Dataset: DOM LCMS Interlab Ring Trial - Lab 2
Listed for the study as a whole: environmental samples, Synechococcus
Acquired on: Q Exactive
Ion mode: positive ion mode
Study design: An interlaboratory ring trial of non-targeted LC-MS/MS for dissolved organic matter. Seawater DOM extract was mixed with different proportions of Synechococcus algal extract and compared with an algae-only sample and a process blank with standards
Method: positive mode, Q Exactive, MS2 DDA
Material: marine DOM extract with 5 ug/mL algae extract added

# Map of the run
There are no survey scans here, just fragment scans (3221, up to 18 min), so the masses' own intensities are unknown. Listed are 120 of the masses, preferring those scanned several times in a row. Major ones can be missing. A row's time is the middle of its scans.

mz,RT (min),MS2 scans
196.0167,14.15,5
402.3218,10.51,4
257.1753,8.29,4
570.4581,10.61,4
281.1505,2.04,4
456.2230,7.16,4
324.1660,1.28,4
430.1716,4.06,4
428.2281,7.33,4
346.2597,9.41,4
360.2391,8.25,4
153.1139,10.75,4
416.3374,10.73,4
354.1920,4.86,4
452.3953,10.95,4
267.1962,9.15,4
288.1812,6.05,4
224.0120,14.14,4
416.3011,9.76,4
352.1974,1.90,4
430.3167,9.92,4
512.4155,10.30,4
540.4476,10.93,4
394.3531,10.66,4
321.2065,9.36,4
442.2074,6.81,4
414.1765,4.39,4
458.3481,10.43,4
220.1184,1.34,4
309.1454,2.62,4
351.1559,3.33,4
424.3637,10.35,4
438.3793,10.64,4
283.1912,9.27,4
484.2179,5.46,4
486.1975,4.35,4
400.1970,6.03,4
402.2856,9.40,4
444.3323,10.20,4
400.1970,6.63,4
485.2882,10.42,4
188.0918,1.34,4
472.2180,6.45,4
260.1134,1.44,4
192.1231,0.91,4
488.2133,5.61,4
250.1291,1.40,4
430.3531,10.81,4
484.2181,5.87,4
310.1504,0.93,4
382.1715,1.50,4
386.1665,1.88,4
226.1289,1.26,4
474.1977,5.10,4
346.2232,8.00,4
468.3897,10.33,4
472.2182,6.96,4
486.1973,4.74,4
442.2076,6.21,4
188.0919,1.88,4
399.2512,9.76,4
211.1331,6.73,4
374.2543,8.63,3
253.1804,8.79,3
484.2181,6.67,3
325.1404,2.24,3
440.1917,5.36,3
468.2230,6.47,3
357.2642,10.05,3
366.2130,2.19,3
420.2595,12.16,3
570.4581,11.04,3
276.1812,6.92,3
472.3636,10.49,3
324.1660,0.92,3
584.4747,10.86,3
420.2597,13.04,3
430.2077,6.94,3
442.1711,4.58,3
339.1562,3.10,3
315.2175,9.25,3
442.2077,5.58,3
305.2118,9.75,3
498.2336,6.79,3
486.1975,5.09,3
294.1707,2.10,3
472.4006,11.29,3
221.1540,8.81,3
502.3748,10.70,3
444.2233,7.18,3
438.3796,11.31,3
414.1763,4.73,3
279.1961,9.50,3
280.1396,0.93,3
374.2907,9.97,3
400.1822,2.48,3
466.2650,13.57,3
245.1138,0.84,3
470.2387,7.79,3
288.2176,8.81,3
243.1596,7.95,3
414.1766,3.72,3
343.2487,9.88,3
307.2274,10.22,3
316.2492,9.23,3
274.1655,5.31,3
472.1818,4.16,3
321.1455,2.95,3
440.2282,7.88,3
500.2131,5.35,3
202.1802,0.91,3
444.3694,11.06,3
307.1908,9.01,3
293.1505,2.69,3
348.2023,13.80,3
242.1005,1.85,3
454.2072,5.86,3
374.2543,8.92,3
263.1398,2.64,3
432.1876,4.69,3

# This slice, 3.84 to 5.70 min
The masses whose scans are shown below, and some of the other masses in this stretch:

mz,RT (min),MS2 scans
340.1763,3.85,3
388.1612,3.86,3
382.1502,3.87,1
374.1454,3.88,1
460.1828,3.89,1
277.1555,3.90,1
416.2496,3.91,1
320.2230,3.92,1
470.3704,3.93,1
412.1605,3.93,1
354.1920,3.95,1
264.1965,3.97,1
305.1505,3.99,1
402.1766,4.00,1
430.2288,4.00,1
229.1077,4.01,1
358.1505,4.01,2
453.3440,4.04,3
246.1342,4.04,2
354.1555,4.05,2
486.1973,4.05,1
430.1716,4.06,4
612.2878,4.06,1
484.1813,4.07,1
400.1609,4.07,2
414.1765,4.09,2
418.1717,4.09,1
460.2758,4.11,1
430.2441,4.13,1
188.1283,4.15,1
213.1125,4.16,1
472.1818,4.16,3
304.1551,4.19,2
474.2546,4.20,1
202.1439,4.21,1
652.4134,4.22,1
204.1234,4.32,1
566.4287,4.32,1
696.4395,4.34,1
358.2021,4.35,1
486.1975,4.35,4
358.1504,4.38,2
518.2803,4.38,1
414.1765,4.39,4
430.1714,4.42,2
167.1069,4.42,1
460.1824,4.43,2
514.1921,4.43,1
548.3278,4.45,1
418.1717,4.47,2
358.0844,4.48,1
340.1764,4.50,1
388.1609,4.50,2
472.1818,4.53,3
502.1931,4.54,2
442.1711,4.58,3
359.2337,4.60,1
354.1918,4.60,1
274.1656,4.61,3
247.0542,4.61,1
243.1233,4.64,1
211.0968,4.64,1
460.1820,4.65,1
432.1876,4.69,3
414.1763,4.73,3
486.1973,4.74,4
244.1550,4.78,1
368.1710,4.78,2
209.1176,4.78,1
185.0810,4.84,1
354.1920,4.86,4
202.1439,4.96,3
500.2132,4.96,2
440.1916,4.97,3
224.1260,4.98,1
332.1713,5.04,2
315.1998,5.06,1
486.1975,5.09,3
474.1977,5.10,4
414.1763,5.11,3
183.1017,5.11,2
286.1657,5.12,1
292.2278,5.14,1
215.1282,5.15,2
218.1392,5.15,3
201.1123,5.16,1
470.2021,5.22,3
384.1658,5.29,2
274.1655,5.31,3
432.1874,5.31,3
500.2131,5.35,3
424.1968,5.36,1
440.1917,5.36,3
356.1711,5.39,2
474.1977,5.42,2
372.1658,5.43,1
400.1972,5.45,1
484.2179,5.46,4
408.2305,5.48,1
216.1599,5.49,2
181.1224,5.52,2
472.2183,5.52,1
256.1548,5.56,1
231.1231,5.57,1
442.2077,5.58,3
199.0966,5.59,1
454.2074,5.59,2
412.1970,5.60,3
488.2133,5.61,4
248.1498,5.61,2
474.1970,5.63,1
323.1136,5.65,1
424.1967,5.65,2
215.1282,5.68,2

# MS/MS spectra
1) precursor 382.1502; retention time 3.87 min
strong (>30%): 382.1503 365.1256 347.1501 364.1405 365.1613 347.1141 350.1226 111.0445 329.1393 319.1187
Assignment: Composition C18H24NO8+; not identified further. (p = 1.00).
Peaks: 111.0445: C6H7O2+ | 319.1187: C17H19O6+ loss of CH5NO2 | 347.1141: C18H19O7+ loss of H2O + NH3 | 350.1226: C17H20NO7+ loss of CH4O | 364.1405: C18H22NO7+ loss of H2O | 382.1503: C18H24NO8+ precursor

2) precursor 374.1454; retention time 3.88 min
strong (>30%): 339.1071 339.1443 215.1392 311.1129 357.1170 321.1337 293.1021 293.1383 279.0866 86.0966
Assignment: Composition C16H24NO9+; not identified further. This scan alone may not settle the call. (p = 0.94).
Peaks: 279.0866: C14H15O6+ | 293.1021: C15H17O6+ | 311.1129: C15H19O7+ loss of CH5NO2 | 339.1071: C16H19O8+ loss of H2O + NH3 | 357.1170: C16H21O9+ loss of NH3

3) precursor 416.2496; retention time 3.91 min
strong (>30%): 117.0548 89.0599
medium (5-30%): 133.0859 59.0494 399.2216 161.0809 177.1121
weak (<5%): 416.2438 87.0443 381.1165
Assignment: [M+NH4]+ of C17H34O10; a weak lead is COC(=O)COCCOCCOCCOCCOCCOCCOCCO or something close to it. (p = 0.52). Class: Carboxylic acids and derivatives.
Possible structures for C17H34O10 [M+NH4]+ (probability): COC(=O)COCCOCCOCCOCCOCCOCCOCCO: 38% | other: 62%
Peaks: 59.0494: C3H7O+ | 89.0599: C4H9O2+ | 117.0548: C5H9O3+ | 133.0859: C6H13O3+ | 161.0809: C7H13O4+ | 177.1121: C8H17O4+ | 399.2216: C17H35O10+ loss of NH3

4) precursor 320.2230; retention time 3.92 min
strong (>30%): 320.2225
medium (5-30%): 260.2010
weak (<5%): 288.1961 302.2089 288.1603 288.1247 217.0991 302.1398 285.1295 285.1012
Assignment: Best ion formula, uncertain: C19H30NO3+.

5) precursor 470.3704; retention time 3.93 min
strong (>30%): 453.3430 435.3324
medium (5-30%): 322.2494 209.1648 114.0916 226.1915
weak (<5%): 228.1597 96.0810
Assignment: Tentatively O=C1CCCCCNC(=O)CCCCCNC(=O)CCCCCNC(=O)CCCCCN1 (C24H44N4O4, [M+NH4]+). (p = 0.63). Class: Lactams.
Possible structures for C24H44N4O4 [M+NH4]+ (probability): O=C1CCCCCNC(=O)CCCCCNC(=O)CCCCCNC(=O)CCCCCN1: 63% | other: 37%
Peaks: 114.0916: C6H12NO+ | 209.1648: C12H21N2O+ | 226.1915: C12H24N3O+ | 228.1597: C12H22NO3+ | 322.2494: C18H32N3O2+ | 435.3324: C24H43N4O3+ loss of H2O + NH3 | 453.3430: C24H45N4O4+ loss of NH3

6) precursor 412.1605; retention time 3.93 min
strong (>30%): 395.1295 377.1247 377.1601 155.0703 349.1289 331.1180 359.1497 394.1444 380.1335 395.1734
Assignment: Composition C19H26NO9+; not identified further. (p = 0.95).
Peaks: 155.0703: C8H11O3+ | 331.1180: C18H19O6+ | 349.1289: C18H21O7+ loss of CH5NO2 | 377.1247: C19H21O8+ loss of H2O + NH3 | 380.1335: C18H22NO8+ loss of CH4O

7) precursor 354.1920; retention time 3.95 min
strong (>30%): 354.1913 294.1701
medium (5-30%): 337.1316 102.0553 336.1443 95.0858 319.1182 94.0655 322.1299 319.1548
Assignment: Best ion formula, uncertain: C18H28NO6+. (p = 0.76).
Peaks: 94.0655: C6H8N+ | 95.0858: C7H11+ | 102.0553: C4H8NO2+ | 294.1701: C16H24NO4+ loss of C2H4O2 | 319.1548: C18H23O5+ loss of H2O + NH3 | 354.1913: C18H28NO6+ precursor

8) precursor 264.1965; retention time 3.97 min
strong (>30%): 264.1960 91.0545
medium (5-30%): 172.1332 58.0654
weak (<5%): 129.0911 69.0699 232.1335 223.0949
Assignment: Likely formula C16H26NO2 ([M]+, ion C16H26NO2+). (p = 0.91).
Possible structures (probability): COC(=O)CCCCC[N+](C)(C)Cc1ccccc1 as [M]+ (in silico): 21% | methyl 6-[benzyl(ethyl)amino]hexanoate, CCN(CCCCCC(=O)OC)Cc1ccccc1 as [M+H]+: 9% | other: 70%
Peaks: 58.0654: C3H8N+ | 69.0699: C5H9+ | 91.0545: C7H7+ | 129.0911: C7H13O2+ | 172.1332: C9H18NO2+ loss of C7H8 | 264.1960: C16H26NO2+ precursor

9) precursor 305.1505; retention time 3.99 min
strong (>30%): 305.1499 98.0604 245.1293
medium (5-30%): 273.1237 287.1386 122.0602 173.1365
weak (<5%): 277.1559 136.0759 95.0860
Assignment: Best ion formula, uncertain: C16H21N2O4+. (p = 0.82).
Peaks: 95.0860: C7H11+ | 98.0604: C5H8NO+ | 122.0602: C7H8NO+ | 136.0759: C8H10NO+ | 245.1293: C14H17N2O2+ loss of C2H4O2 | 273.1237: C15H17N2O3+ loss of CH4O | 277.1559: C15H21N2O3+ loss of CO | 287.1386: C16H19N2O3+ loss of H2O | 305.1499: C16H21N2O4+ precursor

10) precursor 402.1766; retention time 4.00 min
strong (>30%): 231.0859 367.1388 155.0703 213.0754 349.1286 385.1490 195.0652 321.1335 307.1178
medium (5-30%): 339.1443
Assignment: Likely formula C18H24O9 ([M+NH4]+, ion C18H28NO9+). (p = 0.97).
Peaks: 155.0703: C8H11O3+ | 195.0652: C10H11O4+ | 213.0754: C10H13O5+ | 231.0859: C10H15O6+ | 307.1178: C16H19O6+ | 321.1335: C17H21O6+ | 339.1443: C17H23O7+ loss of CH5NO2 | 349.1286: C18H21O7+ loss of 2 H2O + NH3 | 367.1388: C18H23O8+ loss of H2O + NH3 | 385.1490: C18H25O9+ loss of NH3

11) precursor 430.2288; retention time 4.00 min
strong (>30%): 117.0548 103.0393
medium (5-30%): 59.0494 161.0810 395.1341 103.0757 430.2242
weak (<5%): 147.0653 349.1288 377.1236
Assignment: Likely formula C17H32O11 ([M+NH4]+, ion C17H36NO11+). (p = 0.96). Class: Carboxylic acids and derivatives.
Possible structures for C17H32O11 [M+NH4]+ (probability): COC(=O)COCCOCCOCCOCCOCCOCCOCC(=O)O: 44% | other: 56%
Peaks: 59.0494: C3H7O+ | 103.0393: C4H7O3+ | 103.0757: C5H11O2+ | 117.0548: C5H9O3+ | 147.0653: C6H11O4+ | 161.0810: C7H13O4+ | 430.2242: C17H36NO11+ precursor

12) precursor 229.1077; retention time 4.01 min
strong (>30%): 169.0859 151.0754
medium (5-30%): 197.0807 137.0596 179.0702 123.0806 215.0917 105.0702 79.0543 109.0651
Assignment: Likely formula C11H16O5 ([M+H]+, ion C11H17O5+). (p = 0.99).
Peaks: 79.0543: C6H7+ | 105.0702: C8H9+ | 109.0651: C7H9O+ | 137.0596: C8H9O2+ loss of C3H8O3 | 151.0754: C9H11O2+ loss of C2H6O3 | 169.0859: C9H13O3+ loss of C2H4O2 | 179.0702: C10H11O3+ | 197.0807: C10H13O4+ loss of CH4O | 215.0917: C10H15O5+ loss of CH2

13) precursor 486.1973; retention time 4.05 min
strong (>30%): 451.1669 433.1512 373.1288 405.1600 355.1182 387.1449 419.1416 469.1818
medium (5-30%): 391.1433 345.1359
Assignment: Composition C22H32NO11+; not identified further.

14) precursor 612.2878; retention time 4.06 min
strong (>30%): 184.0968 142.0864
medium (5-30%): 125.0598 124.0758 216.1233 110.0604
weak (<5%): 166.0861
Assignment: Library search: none. Ranked ion formulas (unconfirmed): C26H46NO15+, score 0.89. Under C26H46NO15+: assigned ions: 216.1233 C10H18NO4+, 184.0968 C9H14NO3+, 125.0598 C7H9O2+.

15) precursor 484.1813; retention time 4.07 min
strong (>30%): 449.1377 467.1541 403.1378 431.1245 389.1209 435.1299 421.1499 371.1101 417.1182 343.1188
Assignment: Likely formula C22H26O11 ([M+NH4]+, ion C22H30NO11+). (p = 0.78).
Peaks: 343.1188: C19H19O6+ | 403.1378: C21H23O8+ | 417.1182: C21H21O9+ | 421.1499: C21H25O9+ loss of CH5NO2 | 435.1299: C21H23O10+ | 467.1541: C22H27O11+ loss of NH3

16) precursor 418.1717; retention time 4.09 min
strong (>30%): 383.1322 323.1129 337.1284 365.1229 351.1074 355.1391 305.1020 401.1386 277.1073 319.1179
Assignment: Likely formula C18H24O10 ([M+NH4]+, ion C18H28NO10+). (p = 0.93).
Peaks: 277.1073: C15H17O5+ | 305.1020: C16H17O6+ | 319.1179: C17H19O6+ | 323.1129: C16H19O7+ | 337.1284: C17H21O7+ | 351.1074: C17H19O8+ | 355.1391: C17H23O8+ loss of CH5NO2 | 365.1229: C18H21O8+ loss of 2 H2O + NH3

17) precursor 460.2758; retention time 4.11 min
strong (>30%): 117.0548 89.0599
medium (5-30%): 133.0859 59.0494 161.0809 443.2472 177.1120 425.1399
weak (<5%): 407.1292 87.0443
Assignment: Likely COC(=O)COCCOCCOCCOCCOCCOCCOCCOCCO (C19H38O11, [M+NH4]+). (p = 0.72). Class: Carboxylic acids and derivatives.
Possible structures for C19H38O11 [M+NH4]+ (probability): COC(=O)COCCOCCOCCOCCOCCOCCOCCOCCO: 72% | O=C(O)CCOCCOCCOCCOCCOCCOCCOCCOCCO: 5% | other: 23%
Peaks: 59.0494: C3H7O+ | 89.0599: C4H9O2+ from *CCOCCO | 117.0548: C5H9O3+ | 133.0859: C6H13O3+ from *CCOCCOCCO | 161.0809: C7H13O4+ | 177.1120: C8H17O4+ from *CCOCCOCCOCCO

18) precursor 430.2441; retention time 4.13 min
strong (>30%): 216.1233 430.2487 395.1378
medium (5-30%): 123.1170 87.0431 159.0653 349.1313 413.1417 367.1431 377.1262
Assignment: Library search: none. Formula: undetermined. By mass alone: 123.1170 C9H15+.

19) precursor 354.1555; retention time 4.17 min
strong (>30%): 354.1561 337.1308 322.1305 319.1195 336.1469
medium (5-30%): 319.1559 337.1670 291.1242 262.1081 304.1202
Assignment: Composition C17H24NO7+; not identified further.

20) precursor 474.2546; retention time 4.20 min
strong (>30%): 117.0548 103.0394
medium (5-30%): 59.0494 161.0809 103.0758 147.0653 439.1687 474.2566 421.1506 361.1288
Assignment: Tentatively COC(=O)COCCOCCOCCOCCOCCOCCOCCOCC(=O)O (C19H36O12, [M+NH4]+). (p = 0.69). Class: Carboxylic acids and derivatives.
Possible structures for C19H36O12 [M+NH4]+ (probability): COC(=O)COCCOCCOCCOCCOCCOCCOCCOCC(=O)O: 69% | other: 31%
Peaks: 59.0494: C3H7O+ | 103.0394: C4H7O3+ | 103.0758: C5H11O2+ | 117.0548: C5H9O3+ | 147.0653: C6H11O4+ | 161.0809: C7H13O4+ | 474.2566: C19H40NO12+ precursor

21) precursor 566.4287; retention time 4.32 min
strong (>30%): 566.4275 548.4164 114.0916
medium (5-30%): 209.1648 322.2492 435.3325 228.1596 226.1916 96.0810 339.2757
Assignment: Tentatively O=C1CCCCCNC(=O)CCCCCNC(=O)CCCCCNC(=O)CCCCCNC(=O)CCCCCN1 (C30H55N5O5, [M+H]+). (p = 0.58).
Possible structures for C30H55N5O5 [M+H]+ (probability): O=C1CCCCCNC(=O)CCCCCNC(=O)CCCCCNC(=O)CCCCCNC(=O)CCCCCN1: 58% | other: 42%
Peaks: 96.0810: C6H10N+ | 114.0916: C6H12NO+ | 209.1648: C12H21N2O+ | 226.1916: C12H24N3O+ | 228.1596: C12H22NO3+ | 322.2492: C18H32N3O2+ | 339.2757: C18H35N4O2+ | 435.3325: C24H43N4O3+ | 548.4164: C30H54N5O4+ loss of H2O | 566.4275: C30H56N5O5+ precursor

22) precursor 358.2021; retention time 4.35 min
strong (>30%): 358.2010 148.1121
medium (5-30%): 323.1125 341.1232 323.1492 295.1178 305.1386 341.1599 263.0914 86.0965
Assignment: Best ion formula, uncertain: C21H28NO4+. This spectrum alone may not be enough to confirm it.

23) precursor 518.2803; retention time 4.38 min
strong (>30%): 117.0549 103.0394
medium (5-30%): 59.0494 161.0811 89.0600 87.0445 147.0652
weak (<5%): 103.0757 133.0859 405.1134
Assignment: Tentatively COC(=O)COCCOCCOCCOCCOCCOCCOCCOCCOCC(=O)O (C21H40O13, [M+NH4]+). (p = 0.63). Class: Carboxylic acids and derivatives.
Possible structures for C21H40O13 [M+NH4]+ (probability): COC(=O)COCCOCCOCCOCCOCCOCCOCCOCCOCC(=O)O: 63% | other: 37%
Peaks: 59.0494: C3H7O+ | 87.0445: C4H7O2+ | 89.0600: C4H9O2+ | 103.0394: C4H7O3+ | 103.0757: C5H11O2+ | 117.0549: C5H9O3+ | 133.0859: C6H13O3+ | 147.0652: C6H11O4+ | 161.0811: C7H13O4+

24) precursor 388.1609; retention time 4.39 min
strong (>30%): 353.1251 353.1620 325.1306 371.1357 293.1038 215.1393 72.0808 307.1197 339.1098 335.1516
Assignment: Composition C17H26NO9+; not identified further. This scan alone may not settle the call.

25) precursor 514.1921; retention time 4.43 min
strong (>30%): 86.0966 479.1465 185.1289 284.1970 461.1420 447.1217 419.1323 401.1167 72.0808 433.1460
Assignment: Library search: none. Formula: undetermined. By mass alone: 86.0966 C5H12N+, 72.0808 C4H10N+. Often a marker: 86.0966 (leucine or isoleucine immonium); isomers are possible.

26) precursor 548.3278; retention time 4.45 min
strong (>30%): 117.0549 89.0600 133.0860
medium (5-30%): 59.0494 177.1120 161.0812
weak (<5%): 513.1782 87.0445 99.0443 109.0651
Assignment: Tentatively COC(=O)COCCOCCOCCOCCOCCOCCOCCOCCOCCOCCO (C23H46O13, [M+NH4]+). (p = 0.70). Class: Carboxylic acids and derivatives.
Possible structures for C23H46O13 [M+NH4]+ (probability): COC(=O)COCCOCCOCCOCCOCCOCCOCCOCCOCCOCCO: 70% | O=C(O)CCOCCOCCOCCOCCOCCOCCOCCOCCOCCOCCO: 4% | other: 26%
Peaks: 59.0494: C3H7O+ | 87.0445: C4H7O2+ | 89.0600: C4H9O2+ | 99.0443: C5H7O2+ | 109.0651: C7H9O+ | 117.0549: C5H9O3+ | 133.0860: C6H13O3+ | 161.0812: C7H13O4+ | 177.1120: C8H17O4+

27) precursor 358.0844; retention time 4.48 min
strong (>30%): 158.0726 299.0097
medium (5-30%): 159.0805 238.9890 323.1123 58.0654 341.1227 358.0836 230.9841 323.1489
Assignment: Reads as calcium adduct ion (CaC10H24NO8S+). (p = 0.54)

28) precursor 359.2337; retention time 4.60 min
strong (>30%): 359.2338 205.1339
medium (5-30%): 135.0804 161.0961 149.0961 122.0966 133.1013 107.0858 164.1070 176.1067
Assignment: Likely formula C21H30N2O3 ([M+H]+, ion C21H31N2O3+). (p = 0.80).
Peaks: 107.0858: C8H11+ | 122.0966: C8H12N+ | 133.1013: C10H13+ | 135.0804: C9H11O+ | 149.0961: C10H13O+ | 161.0961: C11H13O+ | 164.1070: C10H14NO+ | 176.1067: C11H14NO+ | 205.1339: C12H17N2O+ | 359.2338: C21H31N2O3+ precursor

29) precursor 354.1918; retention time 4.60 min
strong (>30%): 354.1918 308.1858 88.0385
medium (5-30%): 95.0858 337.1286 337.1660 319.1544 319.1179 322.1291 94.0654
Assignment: Likely formula C18H27NO6 ([M+H]+, ion C18H28NO6+). (p = 0.90).
Peaks: 88.0385: C3H6NO2+ | 94.0654: C6H8N+ | 95.0858: C7H11+ | 308.1858: C17H26NO4+ loss of CH2O2 | 319.1544: C18H23O5+ loss of H2O + NH3 | 337.1660: C18H25O6+ loss of NH3 | 354.1918: C18H28NO6+ precursor

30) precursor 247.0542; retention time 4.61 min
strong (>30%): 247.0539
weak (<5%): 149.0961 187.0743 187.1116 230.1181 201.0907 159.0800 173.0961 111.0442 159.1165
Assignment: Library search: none. Formula: undetermined.

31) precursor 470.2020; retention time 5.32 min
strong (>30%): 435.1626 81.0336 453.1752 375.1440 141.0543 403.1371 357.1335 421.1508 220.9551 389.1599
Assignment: Likely formula C22H28O10 ([M+NH4]+, ion C22H32NO10+). (p = 0.98).
Peaks: 81.0336: C5H5O+ | 141.0543: C7H9O3+ | 357.1335: C20H21O6+ | 375.1440: C20H23O7+ | 389.1599: C21H25O7+ | 421.1508: C21H25O9+ | 453.1752: C22H29O10+ loss of NH3

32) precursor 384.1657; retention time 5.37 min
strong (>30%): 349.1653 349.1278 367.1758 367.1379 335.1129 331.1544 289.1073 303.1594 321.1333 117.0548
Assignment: Composition C18H26NO8+; not identified further. (p = 0.99).
Peaks: 117.0548: C5H9O3+ | 289.1073: C16H17O5+ | 321.1333: C17H21O6+ loss of CH5NO2 | 335.1129: C17H19O7+ | 349.1278: C18H21O7+ loss of H2O + NH3 | 367.1379: C18H23O8+ loss of NH3

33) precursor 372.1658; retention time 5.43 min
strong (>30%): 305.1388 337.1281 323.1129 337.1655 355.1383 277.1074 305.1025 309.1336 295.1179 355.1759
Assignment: Likely formula C17H22O8 ([M+NH4]+, ion C17H26NO8+). (p = 0.96).
Peaks: 277.1074: C15H17O5+ | 295.1179: C15H19O6+ loss of C2H7NO2 | 305.1025: C16H17O6+ | 309.1336: C16H21O6+ loss of CH5NO2 | 323.1129: C16H19O7+ | 337.1281: C17H21O7+ loss of H2O + NH3 | 355.1383: C17H23O8+ loss of NH3

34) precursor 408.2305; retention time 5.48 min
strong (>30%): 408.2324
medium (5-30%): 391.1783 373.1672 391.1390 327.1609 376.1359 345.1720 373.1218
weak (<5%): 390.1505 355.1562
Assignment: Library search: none. Formula: undetermined.

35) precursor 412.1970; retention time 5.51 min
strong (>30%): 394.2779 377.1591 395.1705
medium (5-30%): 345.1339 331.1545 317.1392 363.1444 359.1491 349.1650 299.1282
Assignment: Likely formula C20H26O8 ([M+NH4]+, ion C20H30NO8+). (p = 0.96).
Peaks: 299.1282: C18H19O4+ | 317.1392: C18H21O5+ | 331.1545: C19H23O5+ | 345.1339: C19H21O6+ | 349.1650: C19H25O6+ loss of CH5NO2 | 359.1491: C20H23O6+ loss of 2 H2O + NH3 | 363.1444: C19H23O7+ | 377.1591: C20H25O7+ loss of H2O + NH3 | 395.1705: C20H27O8+ loss of NH3

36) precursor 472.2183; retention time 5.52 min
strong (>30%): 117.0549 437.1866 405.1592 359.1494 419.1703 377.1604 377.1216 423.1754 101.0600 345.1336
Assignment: Composition C22H34NO10+; not identified further.

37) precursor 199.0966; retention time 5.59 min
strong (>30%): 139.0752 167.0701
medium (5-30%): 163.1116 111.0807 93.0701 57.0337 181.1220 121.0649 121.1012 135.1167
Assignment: Likely formula C10H14O4 ([M+H]+, ion C10H15O4+). (p = 0.89).
Peaks: 57.0337: C3H5O+ | 93.0701: C7H9+ | 111.0807: C7H11O+ loss of C3H4O3 | 121.0649: C8H9O+ loss of C2H6O3 | 121.1012: C9H13+ loss of CH2O4 | 139.0752: C8H11O2+ loss of C2H4O2 | 167.0701: C9H11O3+ loss of CH4O

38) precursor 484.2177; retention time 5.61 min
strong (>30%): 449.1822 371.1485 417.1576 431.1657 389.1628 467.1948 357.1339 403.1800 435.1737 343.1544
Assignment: Composition C23H34NO10+; not identified further.

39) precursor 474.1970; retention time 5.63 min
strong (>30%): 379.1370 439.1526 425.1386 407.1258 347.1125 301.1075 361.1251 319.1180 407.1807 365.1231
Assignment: Composition C21H32NO11+; not identified further.

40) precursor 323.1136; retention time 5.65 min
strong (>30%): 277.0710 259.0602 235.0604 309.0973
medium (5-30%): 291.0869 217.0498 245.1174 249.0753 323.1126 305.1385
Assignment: Likely formula C16H18O7 ([M+H]+, ion C16H19O7+). (p = 0.87).
Peaks: 217.0498: C12H9O4+ | 235.0604: C12H11O5+ loss of C4H8O2 | 245.1174: C15H17O3+ loss of CH2O4 | 249.0753: C13H13O5+ loss of C3H6O2 | 259.0602: C14H11O5+ | 277.0710: C14H13O6+ loss of C2H6O | 291.0869: C15H15O6+ loss of CH4O | 309.0973: C15H17O7+ loss of CH2 | 323.1126: C16H19O7+ precursor

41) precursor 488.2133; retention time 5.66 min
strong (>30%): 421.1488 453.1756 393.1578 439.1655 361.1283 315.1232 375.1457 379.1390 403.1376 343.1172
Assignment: Likely formula C22H30O11 ([M+NH4]+, ion C22H34NO11+). (p = 0.75).
Peaks: 343.1172: C19H19O6+ | 361.1283: C19H21O7+ | 375.1457: C20H23O7+ | 379.1390: C19H23O8+ | 421.1488: C21H25O9+ | 453.1756: C22H29O10+ loss of H2O + NH3

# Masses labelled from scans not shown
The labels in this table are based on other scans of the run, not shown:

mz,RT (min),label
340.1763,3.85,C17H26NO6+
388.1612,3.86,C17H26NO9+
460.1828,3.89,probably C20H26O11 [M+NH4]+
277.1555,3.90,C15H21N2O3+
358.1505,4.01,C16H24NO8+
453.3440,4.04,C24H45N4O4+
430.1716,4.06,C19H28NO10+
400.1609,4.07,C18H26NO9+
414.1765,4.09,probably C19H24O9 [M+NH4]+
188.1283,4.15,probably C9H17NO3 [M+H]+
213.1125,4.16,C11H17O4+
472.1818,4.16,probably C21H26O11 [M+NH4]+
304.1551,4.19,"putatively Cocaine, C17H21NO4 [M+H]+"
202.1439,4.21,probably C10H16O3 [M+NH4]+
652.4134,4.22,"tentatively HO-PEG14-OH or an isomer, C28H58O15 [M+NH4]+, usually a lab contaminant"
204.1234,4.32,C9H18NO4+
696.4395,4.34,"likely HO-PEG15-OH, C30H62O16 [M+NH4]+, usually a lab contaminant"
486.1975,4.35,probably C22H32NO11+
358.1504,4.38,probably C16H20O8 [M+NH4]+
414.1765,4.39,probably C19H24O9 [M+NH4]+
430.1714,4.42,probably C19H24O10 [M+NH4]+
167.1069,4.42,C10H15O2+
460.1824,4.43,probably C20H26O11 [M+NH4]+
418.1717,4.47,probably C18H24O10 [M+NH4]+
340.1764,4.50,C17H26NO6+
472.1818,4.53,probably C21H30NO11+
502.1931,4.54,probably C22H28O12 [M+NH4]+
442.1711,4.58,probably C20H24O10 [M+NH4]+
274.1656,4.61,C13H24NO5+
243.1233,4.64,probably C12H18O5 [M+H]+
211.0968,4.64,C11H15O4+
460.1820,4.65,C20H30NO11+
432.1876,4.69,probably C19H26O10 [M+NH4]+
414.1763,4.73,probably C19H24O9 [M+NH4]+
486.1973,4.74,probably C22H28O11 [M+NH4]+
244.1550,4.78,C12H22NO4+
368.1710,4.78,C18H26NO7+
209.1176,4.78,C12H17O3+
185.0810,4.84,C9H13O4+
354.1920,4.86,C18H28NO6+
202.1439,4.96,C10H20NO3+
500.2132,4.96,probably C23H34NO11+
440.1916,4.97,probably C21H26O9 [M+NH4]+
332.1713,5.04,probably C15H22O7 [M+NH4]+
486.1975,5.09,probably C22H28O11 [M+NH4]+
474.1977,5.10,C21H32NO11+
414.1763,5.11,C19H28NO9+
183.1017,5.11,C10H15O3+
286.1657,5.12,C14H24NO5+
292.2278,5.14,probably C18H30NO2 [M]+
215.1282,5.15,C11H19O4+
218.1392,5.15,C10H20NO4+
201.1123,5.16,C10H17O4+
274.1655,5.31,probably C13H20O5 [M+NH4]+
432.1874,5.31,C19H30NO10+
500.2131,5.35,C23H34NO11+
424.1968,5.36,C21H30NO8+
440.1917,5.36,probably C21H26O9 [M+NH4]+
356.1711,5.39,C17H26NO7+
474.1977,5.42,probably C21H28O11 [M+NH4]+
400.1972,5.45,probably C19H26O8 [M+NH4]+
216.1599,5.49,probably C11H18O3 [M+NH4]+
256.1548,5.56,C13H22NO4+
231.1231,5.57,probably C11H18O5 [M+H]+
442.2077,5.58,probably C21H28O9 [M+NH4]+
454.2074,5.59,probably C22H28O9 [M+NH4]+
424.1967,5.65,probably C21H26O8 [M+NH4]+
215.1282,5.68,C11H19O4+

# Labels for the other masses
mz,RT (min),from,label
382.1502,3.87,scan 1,C18H24NO8+
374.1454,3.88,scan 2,probably C16H24NO9+
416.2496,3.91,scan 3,"tentatively COC(=O)COCCOCCOCCOCCOCCOCCOCCO or an isomer, C17H34O10 [M+NH4]+, usually a lab contaminant"
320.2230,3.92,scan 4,tentatively C19H30NO3+
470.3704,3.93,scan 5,"tentatively O=C1CCCCCNC(=O)CCCCCNC(=O)CCCCCNC(=O)CCCCCN1, C24H44N4O4 [M+NH4]+, usually a lab contaminant"
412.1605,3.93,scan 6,C19H26NO9+
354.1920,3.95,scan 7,tentatively C18H28NO6+
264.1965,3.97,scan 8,probably C16H26NO2 [M]+
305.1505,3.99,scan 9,tentatively C16H21N2O4+
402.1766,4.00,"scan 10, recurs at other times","probably C18H24O9 [M+NH4]+ (perhaps background, or a peak's tail)"
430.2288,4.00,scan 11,"probably C17H32O11 [M+NH4]+, in a PEG-type series, so probably a contaminant"
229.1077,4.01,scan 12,probably C11H16O5 [M+H]+
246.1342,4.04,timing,probably [M+NH4]+ of the molecule that gives 229.1077 (C11H16O5)
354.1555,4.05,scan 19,probably C17H24NO7+
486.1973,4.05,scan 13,probably C22H32NO11+
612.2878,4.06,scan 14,no label
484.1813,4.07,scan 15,probably C22H26O11 [M+NH4]+
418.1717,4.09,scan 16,probably C18H24O10 [M+NH4]+
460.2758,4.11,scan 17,"likely COC(=O)COCCOCCOCCOCCOCCOCCOCCOCCO, C19H38O11 [M+NH4]+, usually a lab contaminant"
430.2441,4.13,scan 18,no label
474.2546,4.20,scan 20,"tentatively COC(=O)COCCOCCOCCOCCOCCOCCOCCOCC(=O)O, C19H36O12 [M+NH4]+, usually a lab contaminant"
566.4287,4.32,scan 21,"tentatively O=C1CCCCCNC(=O)CCCCCNC(=O)CCCCCNC(=O)CCCCCNC(=O)CCCCCN1, C30H55N5O5 [M+H]+, usually a lab contaminant"
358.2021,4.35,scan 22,tentatively C21H28NO4+
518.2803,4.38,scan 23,"tentatively COC(=O)COCCOCCOCCOCCOCCOCCOCCOCCOCC(=O)O, C21H40O13 [M+NH4]+, usually a lab contaminant"
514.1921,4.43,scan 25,no label
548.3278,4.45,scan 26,"tentatively COC(=O)COCCOCCOCCOCCOCCOCCOCCOCCOCCOCCO, C23H46O13 [M+NH4]+, usually a lab contaminant"
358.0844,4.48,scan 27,probably a calcium adduct ion
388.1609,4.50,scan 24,probably C17H26NO9+
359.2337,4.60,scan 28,probably C21H30N2O3 [M+H]+
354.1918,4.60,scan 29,probably C18H27NO6 [M+H]+
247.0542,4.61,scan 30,no label
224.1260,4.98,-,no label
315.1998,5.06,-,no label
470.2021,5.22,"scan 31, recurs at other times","probably C22H28O10 [M+NH4]+ (perhaps background, or a peak's tail)"
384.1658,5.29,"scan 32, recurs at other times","C18H26NO8+ (perhaps background, or a peak's tail)"
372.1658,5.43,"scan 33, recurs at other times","probably C17H22O8 [M+NH4]+ (perhaps background, or a peak's tail)"
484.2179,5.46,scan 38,probably C23H34NO10+
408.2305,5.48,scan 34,no label
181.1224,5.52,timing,probably [M+H-H2O]+ of the molecule that gives 216.1599 (C11H18O3)
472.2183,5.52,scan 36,probably C22H34NO10+
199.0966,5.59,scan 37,probably C10H14O4 [M+H]+
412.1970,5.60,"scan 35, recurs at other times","probably C20H26O8 [M+NH4]+ (perhaps background, or a peak's tail)"
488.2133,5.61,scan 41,probably C22H30O11 [M+NH4]+
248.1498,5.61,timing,probably [M+NH4]+ of the molecule that gives 231.1231 (C11H18O5)
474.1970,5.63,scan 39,probably C21H32NO11+
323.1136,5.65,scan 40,probably C16H18O7 [M+H]+

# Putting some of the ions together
- At 4.01 min, 2 masses probably come from one molecule, C11H16O5: 229.1077 [M+H]+ and 246.1342 [M+NH4]+.
- At 5.49 min, 2 masses probably come from one molecule, C11H18O3: 216.1599 [M+NH4]+ and 181.1224 [M+H-H2O]+.
- At 5.57 min, 2 masses probably come from one molecule, C11H18O5: 231.1231 [M+H]+ and 248.1498 [M+NH4]+.